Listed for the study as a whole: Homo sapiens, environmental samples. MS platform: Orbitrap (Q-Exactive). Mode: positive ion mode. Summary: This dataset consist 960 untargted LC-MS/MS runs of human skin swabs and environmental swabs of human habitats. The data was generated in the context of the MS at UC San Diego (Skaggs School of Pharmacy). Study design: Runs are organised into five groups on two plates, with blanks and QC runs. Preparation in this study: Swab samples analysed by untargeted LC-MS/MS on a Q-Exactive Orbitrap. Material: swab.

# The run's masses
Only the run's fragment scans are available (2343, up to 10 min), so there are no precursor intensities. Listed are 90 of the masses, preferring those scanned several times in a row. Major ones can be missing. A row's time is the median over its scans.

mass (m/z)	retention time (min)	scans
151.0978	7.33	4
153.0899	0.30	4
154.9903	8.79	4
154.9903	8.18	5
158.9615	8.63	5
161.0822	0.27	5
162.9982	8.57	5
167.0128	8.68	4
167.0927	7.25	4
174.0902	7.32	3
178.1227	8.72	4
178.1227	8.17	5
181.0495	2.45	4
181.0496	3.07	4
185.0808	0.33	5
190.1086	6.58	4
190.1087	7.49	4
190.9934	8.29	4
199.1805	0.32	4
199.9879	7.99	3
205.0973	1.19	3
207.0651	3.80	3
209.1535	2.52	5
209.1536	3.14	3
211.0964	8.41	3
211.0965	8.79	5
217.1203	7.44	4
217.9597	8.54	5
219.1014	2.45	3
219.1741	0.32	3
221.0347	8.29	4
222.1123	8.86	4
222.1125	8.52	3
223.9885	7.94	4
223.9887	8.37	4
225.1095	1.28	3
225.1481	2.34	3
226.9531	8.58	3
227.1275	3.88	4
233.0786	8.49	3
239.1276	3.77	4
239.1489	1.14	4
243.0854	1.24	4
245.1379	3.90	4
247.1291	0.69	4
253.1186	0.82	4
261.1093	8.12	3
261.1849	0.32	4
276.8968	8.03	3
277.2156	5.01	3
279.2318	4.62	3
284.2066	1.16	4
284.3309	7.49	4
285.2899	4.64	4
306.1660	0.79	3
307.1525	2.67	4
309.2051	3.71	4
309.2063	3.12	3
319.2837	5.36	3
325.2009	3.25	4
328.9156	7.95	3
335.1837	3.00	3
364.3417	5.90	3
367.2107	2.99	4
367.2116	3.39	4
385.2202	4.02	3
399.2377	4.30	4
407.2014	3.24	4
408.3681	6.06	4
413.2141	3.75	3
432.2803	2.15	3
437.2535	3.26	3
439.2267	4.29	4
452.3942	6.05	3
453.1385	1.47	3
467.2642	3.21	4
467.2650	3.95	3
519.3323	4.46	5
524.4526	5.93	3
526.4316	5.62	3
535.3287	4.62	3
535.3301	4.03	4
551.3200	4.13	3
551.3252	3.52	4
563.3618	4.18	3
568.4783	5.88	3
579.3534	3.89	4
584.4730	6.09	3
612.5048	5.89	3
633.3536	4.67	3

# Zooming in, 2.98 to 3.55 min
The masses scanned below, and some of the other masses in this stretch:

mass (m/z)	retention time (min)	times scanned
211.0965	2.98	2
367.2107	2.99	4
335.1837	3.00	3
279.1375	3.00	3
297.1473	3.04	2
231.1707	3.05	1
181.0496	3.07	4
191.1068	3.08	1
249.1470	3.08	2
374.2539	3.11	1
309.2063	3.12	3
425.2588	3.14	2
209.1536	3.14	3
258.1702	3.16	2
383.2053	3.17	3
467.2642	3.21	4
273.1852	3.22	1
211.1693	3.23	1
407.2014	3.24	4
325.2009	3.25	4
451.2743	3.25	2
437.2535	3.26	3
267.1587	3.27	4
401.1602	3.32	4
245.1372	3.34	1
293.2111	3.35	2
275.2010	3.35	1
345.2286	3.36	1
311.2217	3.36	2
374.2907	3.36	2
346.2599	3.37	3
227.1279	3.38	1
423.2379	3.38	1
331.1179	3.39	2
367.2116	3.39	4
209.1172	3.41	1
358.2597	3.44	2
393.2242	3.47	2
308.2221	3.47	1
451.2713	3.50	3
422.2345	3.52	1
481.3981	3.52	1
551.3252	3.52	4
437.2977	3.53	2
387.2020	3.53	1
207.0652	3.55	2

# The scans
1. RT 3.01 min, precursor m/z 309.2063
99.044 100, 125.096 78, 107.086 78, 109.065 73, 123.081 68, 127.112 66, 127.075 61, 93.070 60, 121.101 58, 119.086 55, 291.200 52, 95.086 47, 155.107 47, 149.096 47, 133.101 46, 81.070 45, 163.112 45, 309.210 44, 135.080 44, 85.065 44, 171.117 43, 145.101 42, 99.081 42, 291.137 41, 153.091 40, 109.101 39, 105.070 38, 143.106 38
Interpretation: The ion is C18H29O4+.
Assigned peaks: 81.070 C6H9+; 85.065 C5H9O+; 93.070 C7H9+; 95.086 C7H11+; 99.044 C5H7O2+; 99.081 C6H11O+; 105.070 C8H9+; 107.086 C8H11+; 109.065 C7H9O+; 109.101 C8H13+; 119.086 C9H11+; 121.101 C9H13+; 125.096 C8H13O+; 127.075 C7H11O2+; 127.112 C8H15O+; 133.101 C10H13+; 135.080 C9H11O+; 143.106 C8H15O2+; 145.101 C11H13+; 149.096 C10H13O+; 153.091 C9H13O2+; 155.107 C9H15O2+; 163.112 C11H15O+; 309.210 C18H29O4+ (precursor)

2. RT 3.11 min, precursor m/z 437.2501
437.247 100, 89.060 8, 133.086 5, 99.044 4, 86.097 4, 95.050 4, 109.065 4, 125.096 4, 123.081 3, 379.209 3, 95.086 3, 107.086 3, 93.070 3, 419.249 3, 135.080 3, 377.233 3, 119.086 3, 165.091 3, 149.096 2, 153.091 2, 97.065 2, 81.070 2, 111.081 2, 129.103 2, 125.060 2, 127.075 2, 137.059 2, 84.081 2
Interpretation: Low-mass fragments fit 129.103 C6H13N2O+, 127.075 C7H11O2+, 125.096 C8H13O+, 125.060 C7H9O2+, 119.086 C9H11+, 111.081 C7H11O+, 109.065 C7H9O+, 107.086 C8H11+, 99.044 C5H7O2+, 97.065 C6H9O+, 95.086 C7H11+, 95.050 C6H7O+, 93.070 C7H9+, 89.060 C4H9O2+, 86.097 C5H12N+, 84.081 C5H10N+, 81.070 C6H9+. Ranked ion formulas (unconfirmed): C19H37N2O9+ 0.10.

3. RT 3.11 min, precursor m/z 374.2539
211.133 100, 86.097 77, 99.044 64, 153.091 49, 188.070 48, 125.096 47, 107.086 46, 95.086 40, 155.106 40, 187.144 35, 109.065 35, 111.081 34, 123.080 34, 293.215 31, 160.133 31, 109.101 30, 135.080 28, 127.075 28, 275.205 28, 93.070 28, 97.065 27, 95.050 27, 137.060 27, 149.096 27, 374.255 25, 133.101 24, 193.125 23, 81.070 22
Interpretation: The ion is C19H36NO6+.
Assigned peaks: 81.070 C6H9+; 93.070 C7H9+; 95.050 C6H7O+; 95.086 C7H11+; 97.065 C6H9O+; 99.044 C5H7O2+; 107.086 C8H11+; 109.065 C7H9O+; 109.101 C8H13+; 111.081 C7H11O+; 125.096 C8H13O+; 127.075 C7H11O2+; 133.101 C10H13+; 135.080 C9H11O+; 137.060 C8H9O2+; 149.096 C10H13O+; 153.091 C9H13O2+; 155.106 C9H15O2+; 160.133 C8H18NO2+; 188.070 C11H10NO2+; 211.133 C12H19O3+; 374.255 C19H36NO6+ (precursor)

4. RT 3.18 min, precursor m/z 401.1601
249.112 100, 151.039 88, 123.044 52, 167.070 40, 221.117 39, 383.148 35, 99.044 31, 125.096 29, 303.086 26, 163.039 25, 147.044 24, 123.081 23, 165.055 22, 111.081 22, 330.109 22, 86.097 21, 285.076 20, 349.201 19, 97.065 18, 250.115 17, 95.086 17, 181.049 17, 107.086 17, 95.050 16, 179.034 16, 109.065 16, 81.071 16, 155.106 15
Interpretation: Level 4: C22H25O7+.
Assigned peaks: 81.071 C6H9+; 95.050 C6H7O+; 95.086 C7H11+; 97.065 C6H9O+; 99.044 C5H7O2+; 107.086 C8H11+; 109.065 C7H9O+; 111.081 C7H11O+; 123.044 C7H7O2+; 125.096 C8H13O+; 147.044 C9H7O2+; 151.039 C8H7O3+; 155.106 C9H15O2+; 163.039 C9H7O3+; 165.055 C9H9O3+; 167.070 C9H11O3+; 179.034 C9H7O4+; 181.049 C9H9O4+; 221.117 C13H17O3+; 249.112 C14H17O4+; 285.076 C16H13O5+; 303.086 C16H15O6+; 330.109 C18H18O6+•; 383.148 C22H23O6+

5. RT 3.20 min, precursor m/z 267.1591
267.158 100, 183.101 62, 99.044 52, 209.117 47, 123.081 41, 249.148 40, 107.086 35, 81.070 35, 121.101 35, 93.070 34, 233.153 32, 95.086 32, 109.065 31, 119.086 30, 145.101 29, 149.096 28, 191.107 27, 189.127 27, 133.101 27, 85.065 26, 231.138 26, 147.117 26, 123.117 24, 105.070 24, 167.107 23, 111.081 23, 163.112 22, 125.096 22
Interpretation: The ion is C15H23O4+.
Assigned peaks: 81.070 C6H9+; 85.065 C5H9O+; 93.070 C7H9+; 95.086 C7H11+; 99.044 C5H7O2+; 105.070 C8H9+; 107.086 C8H11+; 109.065 C7H9O+; 111.081 C7H11O+; 119.086 C9H11+; 121.101 C9H13+; 123.117 C9H15+; 125.096 C8H13O+; 133.101 C10H13+; 145.101 C11H13+; 147.117 C11H15+; 149.096 C10H13O+; 163.112 C11H15O+; 167.107 C10H15O2+; 183.101 C10H15O3+; 189.127 C13H17O+; 191.107 C12H15O2+; 209.117 C12H17O3+; 231.138 C15H19O2+; 249.148 C15H21O3+; 267.158 C15H23O4+ (precursor)

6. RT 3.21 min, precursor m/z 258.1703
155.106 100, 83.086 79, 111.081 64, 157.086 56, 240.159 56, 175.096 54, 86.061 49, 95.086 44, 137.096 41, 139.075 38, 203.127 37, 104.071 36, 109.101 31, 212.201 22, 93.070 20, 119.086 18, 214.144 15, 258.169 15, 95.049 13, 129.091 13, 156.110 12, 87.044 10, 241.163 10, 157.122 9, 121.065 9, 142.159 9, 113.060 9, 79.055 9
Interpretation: Best ion formula, uncertain: C13H24NO4+.
Assigned peaks: 79.055 C6H7+; 83.086 C6H11+; 86.061 C4H8NO+; 87.044 C4H7O2+; 93.070 C7H9+; 95.049 C6H7O+; 95.086 C7H11+; 104.071 C4H10NO2+; 109.101 C8H13+; 111.081 C7H11O+; 113.060 C6H9O2+; 119.086 C9H11+; 121.065 C8H9O+; 129.091 C7H13O2+; 137.096 C9H13O+; 139.075 C8H11O2+; 142.159 C9H20N+; 155.106 C9H15O2+; 157.086 C8H13O3+; 157.122 C9H17O2+; 175.096 C8H15O4+; 203.127 C10H19O4+; 214.144 C11H20NO3+; 240.159 C13H22NO3+; 258.169 C13H24NO4+ (precursor)

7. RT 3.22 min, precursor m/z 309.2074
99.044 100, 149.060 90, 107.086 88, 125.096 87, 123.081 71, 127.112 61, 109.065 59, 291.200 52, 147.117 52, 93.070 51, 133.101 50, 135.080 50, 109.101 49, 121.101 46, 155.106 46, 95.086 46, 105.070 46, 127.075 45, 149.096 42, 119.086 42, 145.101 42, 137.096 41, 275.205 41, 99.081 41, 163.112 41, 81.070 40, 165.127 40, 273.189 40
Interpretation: The ion is C18H29O4+.
Assigned peaks: 81.070 C6H9+; 93.070 C7H9+; 95.086 C7H11+; 99.044 C5H7O2+; 99.081 C6H11O+; 105.070 C8H9+; 107.086 C8H11+; 109.065 C7H9O+; 109.101 C8H13+; 119.086 C9H11+; 121.101 C9H13+; 125.096 C8H13O+; 127.075 C7H11O2+; 127.112 C8H15O+; 133.101 C10H13+; 135.080 C9H11O+; 137.096 C9H13O+; 145.101 C11H13+; 147.117 C11H15+; 149.060 C9H9O2+; 149.096 C10H13O+; 155.106 C9H15O2+; 163.112 C11H15O+; 165.127 C11H17O+

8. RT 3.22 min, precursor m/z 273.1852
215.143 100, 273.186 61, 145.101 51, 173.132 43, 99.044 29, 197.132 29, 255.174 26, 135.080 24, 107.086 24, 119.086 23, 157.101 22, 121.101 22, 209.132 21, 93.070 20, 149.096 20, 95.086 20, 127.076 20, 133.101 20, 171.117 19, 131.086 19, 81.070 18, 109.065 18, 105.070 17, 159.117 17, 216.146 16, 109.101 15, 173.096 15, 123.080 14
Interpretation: The ion is C18H25O2+. This ion alone may not settle the call.
Assigned peaks: 81.070 C6H9+; 93.070 C7H9+; 95.086 C7H11+; 99.044 C5H7O2+; 105.070 C8H9+; 107.086 C8H11+; 109.065 C7H9O+; 109.101 C8H13+; 119.086 C9H11+; 121.101 C9H13+; 127.076 C7H11O2+; 131.086 C10H11+; 133.101 C10H13+; 135.080 C9H11O+; 145.101 C11H13+; 149.096 C10H13O+; 157.101 C12H13+; 159.117 C12H15+; 171.117 C13H15+; 173.096 C12H13O+; 173.132 C13H17+; 197.132 C15H17+; 209.132 C16H17+; 215.143 C15H19O+; 255.174 C18H23O+; 273.186 C18H25O2+ (precursor)

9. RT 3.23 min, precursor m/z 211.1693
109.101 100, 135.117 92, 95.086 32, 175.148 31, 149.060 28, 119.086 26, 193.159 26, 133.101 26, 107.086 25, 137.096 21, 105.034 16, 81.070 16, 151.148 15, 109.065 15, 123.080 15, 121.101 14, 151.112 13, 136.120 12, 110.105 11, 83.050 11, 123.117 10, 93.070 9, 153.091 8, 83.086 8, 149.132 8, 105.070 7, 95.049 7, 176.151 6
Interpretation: The ion is C13H23O2+.
Assigned peaks: 81.070 C6H9+; 83.050 C5H7O+; 83.086 C6H11+; 93.070 C7H9+; 95.049 C6H7O+; 95.086 C7H11+; 105.070 C8H9+; 107.086 C8H11+; 109.065 C7H9O+; 109.101 C8H13+; 121.101 C9H13+; 123.117 C9H15+; 133.101 C10H13+; 135.117 C10H15+; 137.096 C9H13O+; 149.132 C11H17+; 151.112 C10H15O+; 151.148 C11H19+; 153.091 C9H13O2+; 175.148 C13H19+; 193.159 C13H21O+

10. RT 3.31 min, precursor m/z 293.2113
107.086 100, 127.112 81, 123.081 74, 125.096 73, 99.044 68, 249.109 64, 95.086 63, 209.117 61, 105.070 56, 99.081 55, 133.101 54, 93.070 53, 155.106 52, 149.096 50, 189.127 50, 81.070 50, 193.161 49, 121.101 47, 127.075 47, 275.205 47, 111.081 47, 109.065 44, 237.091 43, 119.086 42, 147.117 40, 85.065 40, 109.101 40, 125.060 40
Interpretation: The ion is C18H29O3+.
Assigned peaks: 81.070 C6H9+; 85.065 C5H9O+; 93.070 C7H9+; 95.086 C7H11+; 99.044 C5H7O2+; 99.081 C6H11O+; 105.070 C8H9+; 107.086 C8H11+; 109.065 C7H9O+; 109.101 C8H13+; 111.081 C7H11O+; 119.086 C9H11+; 121.101 C9H13+; 125.060 C7H9O2+; 125.096 C8H13O+; 127.075 C7H11O2+; 127.112 C8H15O+; 133.101 C10H13+; 147.117 C11H15+; 149.096 C10H13O+; 155.106 C9H15O2+; 189.127 C13H17O+; 209.117 C12H17O3+

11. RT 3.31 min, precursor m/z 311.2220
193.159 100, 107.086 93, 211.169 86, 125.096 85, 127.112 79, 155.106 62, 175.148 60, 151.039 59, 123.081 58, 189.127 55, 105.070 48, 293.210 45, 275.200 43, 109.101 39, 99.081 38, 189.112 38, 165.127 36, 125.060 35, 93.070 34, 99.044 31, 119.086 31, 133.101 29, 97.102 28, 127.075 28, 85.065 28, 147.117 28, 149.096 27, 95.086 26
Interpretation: The ion is C18H31O4+.
Assigned peaks: 85.065 C5H9O+; 93.070 C7H9+; 95.086 C7H11+; 97.102 C7H13+; 99.044 C5H7O2+; 99.081 C6H11O+; 105.070 C8H9+; 107.086 C8H11+; 109.101 C8H13+; 119.086 C9H11+; 125.060 C7H9O2+; 125.096 C8H13O+; 127.075 C7H11O2+; 127.112 C8H15O+; 133.101 C10H13+; 147.117 C11H15+; 149.096 C10H13O+; 151.039 C8H7O3+; 155.106 C9H15O2+; 165.127 C11H17O+; 175.148 C13H19+; 189.112 C9H17O4+; 193.159 C13H21O+; 211.169 C13H23O2+; 275.200 C18H27O2+; 293.210 C18H29O3+

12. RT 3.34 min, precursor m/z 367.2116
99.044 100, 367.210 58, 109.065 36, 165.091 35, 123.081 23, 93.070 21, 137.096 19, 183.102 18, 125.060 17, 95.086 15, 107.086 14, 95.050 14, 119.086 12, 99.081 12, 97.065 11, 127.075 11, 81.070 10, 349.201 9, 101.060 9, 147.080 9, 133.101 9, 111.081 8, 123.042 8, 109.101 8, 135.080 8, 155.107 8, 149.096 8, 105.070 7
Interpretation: Best ion formula, uncertain: C20H31O6+.
Assigned peaks: 81.070 C6H9+; 93.070 C7H9+; 95.050 C6H7O+; 95.086 C7H11+; 97.065 C6H9O+; 99.044 C5H7O2+; 99.081 C6H11O+; 101.060 C5H9O2+; 105.070 C8H9+; 107.086 C8H11+; 109.065 C7H9O+; 109.101 C8H13+; 111.081 C7H11O+; 119.086 C9H11+; 125.060 C7H9O2+; 127.075 C7H11O2+; 133.101 C10H13+; 135.080 C9H11O+; 137.096 C9H13O+; 147.080 C10H11O+; 149.096 C10H13O+; 155.107 C9H15O2+; 165.091 C10H13O2+; 183.102 C10H15O3+; 349.201 C20H29O5+; 367.210 C20H31O6+ (precursor)

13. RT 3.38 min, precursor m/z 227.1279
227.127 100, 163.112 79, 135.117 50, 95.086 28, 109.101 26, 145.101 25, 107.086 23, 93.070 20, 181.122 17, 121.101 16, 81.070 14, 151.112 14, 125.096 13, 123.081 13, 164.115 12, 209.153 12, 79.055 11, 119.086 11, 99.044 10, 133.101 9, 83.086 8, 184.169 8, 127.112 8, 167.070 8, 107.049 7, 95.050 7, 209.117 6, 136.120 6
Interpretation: The ion is C12H19O4+.
Assigned peaks: 79.055 C6H7+; 81.070 C6H9+; 83.086 C6H11+; 93.070 C7H9+; 95.050 C6H7O+; 95.086 C7H11+; 99.044 C5H7O2+; 107.049 C7H7O+; 107.086 C8H11+; 109.101 C8H13+; 119.086 C9H11+; 121.101 C9H13+; 125.096 C8H13O+; 127.112 C8H15O+; 133.101 C10H13+; 135.117 C10H15+; 145.101 C11H13+; 151.112 C10H15O+; 163.112 C11H15O+; 167.070 C9H11O3+; 181.122 C11H17O2+; 209.117 C12H17O3+; 227.127 C12H19O4+ (precursor)

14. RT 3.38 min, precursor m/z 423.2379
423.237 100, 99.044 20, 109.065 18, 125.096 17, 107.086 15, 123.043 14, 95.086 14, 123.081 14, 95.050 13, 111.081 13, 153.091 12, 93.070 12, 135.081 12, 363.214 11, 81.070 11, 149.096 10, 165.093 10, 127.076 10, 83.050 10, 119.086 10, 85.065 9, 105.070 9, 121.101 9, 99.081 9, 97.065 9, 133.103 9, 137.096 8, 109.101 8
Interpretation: Formula only (level 4): C23H34O7, [M+H]+.
Assigned peaks: 81.070 C6H9+; 83.050 C5H7O+; 85.065 C5H9O+; 93.070 C7H9+; 95.050 C6H7O+; 95.086 C7H11+; 97.065 C6H9O+; 99.044 C5H7O2+; 99.081 C6H11O+; 105.070 C8H9+; 107.086 C8H11+; 109.065 C7H9O+; 109.101 C8H13+; 111.081 C7H11O+; 119.086 C9H11+; 121.101 C9H13+; 123.043 C7H7O2+; 125.096 C8H13O+; 127.076 C7H11O2+; 135.081 C9H11O+; 137.096 C9H13O+; 149.096 C10H13O+; 153.091 C9H13O2+; 423.237 C23H35O7+ (precursor)

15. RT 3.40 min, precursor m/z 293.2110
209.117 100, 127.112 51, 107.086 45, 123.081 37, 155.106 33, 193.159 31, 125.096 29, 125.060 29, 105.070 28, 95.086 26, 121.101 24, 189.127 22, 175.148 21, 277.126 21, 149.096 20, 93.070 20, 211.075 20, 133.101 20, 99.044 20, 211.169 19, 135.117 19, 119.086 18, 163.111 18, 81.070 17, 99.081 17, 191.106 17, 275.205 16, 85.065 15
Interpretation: The ion is C18H29O3+.
Assigned peaks: 81.070 C6H9+; 85.065 C5H9O+; 93.070 C7H9+; 95.086 C7H11+; 99.044 C5H7O2+; 99.081 C6H11O+; 105.070 C8H9+; 107.086 C8H11+; 119.086 C9H11+; 121.101 C9H13+; 125.060 C7H9O2+; 125.096 C8H13O+; 127.112 C8H15O+; 133.101 C10H13+; 135.117 C10H15+; 149.096 C10H13O+; 155.106 C9H15O2+; 163.111 C11H15O+; 175.148 C13H19+; 189.127 C13H17O+; 191.106 C12H15O2+; 193.159 C13H21O+; 209.117 C12H17O3+; 211.169 C13H23O2+

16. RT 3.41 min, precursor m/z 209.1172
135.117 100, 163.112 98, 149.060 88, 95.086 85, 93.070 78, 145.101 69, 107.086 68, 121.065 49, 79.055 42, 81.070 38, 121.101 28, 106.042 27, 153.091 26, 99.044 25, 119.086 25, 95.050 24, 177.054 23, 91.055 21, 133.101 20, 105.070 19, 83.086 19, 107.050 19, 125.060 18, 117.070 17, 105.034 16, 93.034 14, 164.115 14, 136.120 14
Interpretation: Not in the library, but it fragments like Dihydroactinidiolide (CC1(C)CCCC2(C)OC(=O)C=C12) offset by +27.9949 = +CO. Formula C12H16O3, [M+H]+. Treat the relationship as a lead only.
Assigned peaks: 79.055 C6H7+; 81.070 C6H9+; 91.055 C7H7+; 93.034 C6H5O+; 93.070 C7H9+; 95.050 C6H7O+; 95.086 C7H11+; 105.034 C7H5O+; 105.070 C8H9+; 107.050 C7H7O+; 107.086 C8H11+; 117.070 C9H9+; 119.086 C9H11+; 121.065 C8H9O+; 121.101 C9H13+; 125.060 C7H9O2+; 135.117 C10H15+; 145.101 C11H13+; 149.060 C9H9O2+; 163.112 C11H15O+

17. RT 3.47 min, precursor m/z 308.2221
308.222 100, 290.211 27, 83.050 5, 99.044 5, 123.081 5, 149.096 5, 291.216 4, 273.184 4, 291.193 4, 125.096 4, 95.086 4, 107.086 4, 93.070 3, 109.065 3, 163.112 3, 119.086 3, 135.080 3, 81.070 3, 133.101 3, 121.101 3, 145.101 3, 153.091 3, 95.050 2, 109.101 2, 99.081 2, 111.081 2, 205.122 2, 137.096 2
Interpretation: The ion is C18H30NO3+.
Assigned peaks: 81.070 C6H9+; 83.050 C5H7O+; 93.070 C7H9+; 95.050 C6H7O+; 95.086 C7H11+; 99.044 C5H7O2+; 99.081 C6H11O+; 107.086 C8H11+; 109.065 C7H9O+; 109.101 C8H13+; 111.081 C7H11O+; 119.086 C9H11+; 121.101 C9H13+; 125.096 C8H13O+; 133.101 C10H13+; 135.080 C9H11O+; 137.096 C9H13O+; 145.101 C11H13+; 149.096 C10H13O+; 153.091 C9H13O2+; 163.112 C11H15O+; 205.122 C13H17O2+; 273.184 C18H25O2+; 290.211 C18H28NO2+; 308.222 C18H30NO3+ (precursor)

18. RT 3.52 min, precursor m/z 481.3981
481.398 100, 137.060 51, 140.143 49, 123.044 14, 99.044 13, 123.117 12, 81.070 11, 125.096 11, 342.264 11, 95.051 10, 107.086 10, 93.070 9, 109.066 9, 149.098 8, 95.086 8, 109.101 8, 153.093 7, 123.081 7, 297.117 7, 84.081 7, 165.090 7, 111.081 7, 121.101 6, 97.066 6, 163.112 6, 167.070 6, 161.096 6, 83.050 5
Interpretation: C28H53N2O4+; most likely C28H52N2O4 as [M+H]+. No structure assigned. Class: Fatty Acyls.
Assigned peaks: 81.070 C6H9+; 83.050 C5H7O+; 84.081 C5H10N+; 93.070 C7H9+; 95.086 C7H11+; 99.044 C5H7O2+; 107.086 C8H11+; 109.101 C8H13+; 111.081 C7H11O+; 121.101 C9H13+; 123.044 C7H7O2+; 123.117 C9H15+; 125.096 C8H13O+; 137.060 C8H9O2+; 140.143 C9H18N+; 161.096 C11H13O+; 163.112 C11H15O+; 165.090 C10H13O2+; 167.070 C9H11O3+; 342.264 C19H36NO4+; 481.398 C28H53N2O4+ (precursor)
Chance of each structure for C28H52N2O4 [M+H]+: 16% Bis(2,2,6,6-tetramethyl-4-piperidyl)sebacate, CC1(C)CC(OC(=O)CCCCCCCCC(=O)OC2CC(C)(C)NC(C)(C)C2)CC(C)(C)N1; 4% CC1(C)CC(OC(=O)C(CCCCCCCC(=O)O)C2CC(C)(C)NC(C)(C)C2)CC(C)(C)N1; 3% bis(2,2,4,6-tetramethylpiperidin-4-yl) decanedioate, CC1CC(C)(OC(=O)CCCCCCCCC(=O)OC2(C)CC(C)NC(C)(C)C2)CC(C)(C)N1; 3% bis(2,2,6,6-tetramethylpiperidin-3-yl) decanedioate, CC1(C)CCC(OC(=O)CCCCCCCCC(=O)OC2CCC(C)(C)NC2(C)C)C(C)(C)N1; 74% none of these

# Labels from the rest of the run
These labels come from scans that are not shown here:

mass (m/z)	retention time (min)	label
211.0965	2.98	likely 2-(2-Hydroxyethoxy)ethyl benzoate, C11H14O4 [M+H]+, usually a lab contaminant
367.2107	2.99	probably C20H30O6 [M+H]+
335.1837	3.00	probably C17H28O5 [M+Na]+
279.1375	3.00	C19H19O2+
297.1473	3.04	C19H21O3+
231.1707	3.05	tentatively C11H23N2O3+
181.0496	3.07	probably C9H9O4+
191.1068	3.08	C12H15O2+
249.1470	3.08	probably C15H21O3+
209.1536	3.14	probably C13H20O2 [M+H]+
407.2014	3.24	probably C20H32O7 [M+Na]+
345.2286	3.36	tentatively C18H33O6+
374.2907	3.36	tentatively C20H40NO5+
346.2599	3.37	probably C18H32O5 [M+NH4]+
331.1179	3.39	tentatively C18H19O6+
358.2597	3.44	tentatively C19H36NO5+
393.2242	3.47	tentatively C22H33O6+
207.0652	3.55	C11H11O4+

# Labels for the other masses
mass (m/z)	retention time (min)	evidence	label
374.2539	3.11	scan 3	C19H36NO6+
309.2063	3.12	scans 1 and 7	C18H29O4+
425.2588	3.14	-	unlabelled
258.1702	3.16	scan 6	tentatively C13H24NO4+
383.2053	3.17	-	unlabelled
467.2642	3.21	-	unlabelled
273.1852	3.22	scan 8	probably C18H25O2+
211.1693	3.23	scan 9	C13H23O2+
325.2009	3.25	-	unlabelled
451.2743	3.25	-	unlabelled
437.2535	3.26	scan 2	unlabelled
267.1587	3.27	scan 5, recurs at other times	C15H23O4+ (perhaps background, or a peak's tail)
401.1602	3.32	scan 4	C22H25O7+
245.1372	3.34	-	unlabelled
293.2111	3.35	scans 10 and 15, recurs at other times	C18H29O3+ (perhaps background, or a peak's tail)
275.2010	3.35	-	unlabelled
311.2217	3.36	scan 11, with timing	probably [M+H-H2O]+ of the molecule that gives 346.2599 (C18H32O5)
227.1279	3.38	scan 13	C12H19O4+
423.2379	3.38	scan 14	probably C23H34O7 [M+H]+
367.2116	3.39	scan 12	tentatively C20H31O6+
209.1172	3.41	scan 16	probably C12H16O3 [M+H]+
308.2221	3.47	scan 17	C18H30NO3+
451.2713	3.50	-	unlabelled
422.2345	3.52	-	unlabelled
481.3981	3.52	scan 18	probably C28H52N2O4 [M+H]+
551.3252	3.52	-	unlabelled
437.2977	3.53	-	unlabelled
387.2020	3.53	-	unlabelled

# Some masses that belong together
- At 3.37 min, 2 masses probably come from one molecule, C18H32O5: 346.2599 [M+NH4]+ and 311.2217 [M+H-H2O]+.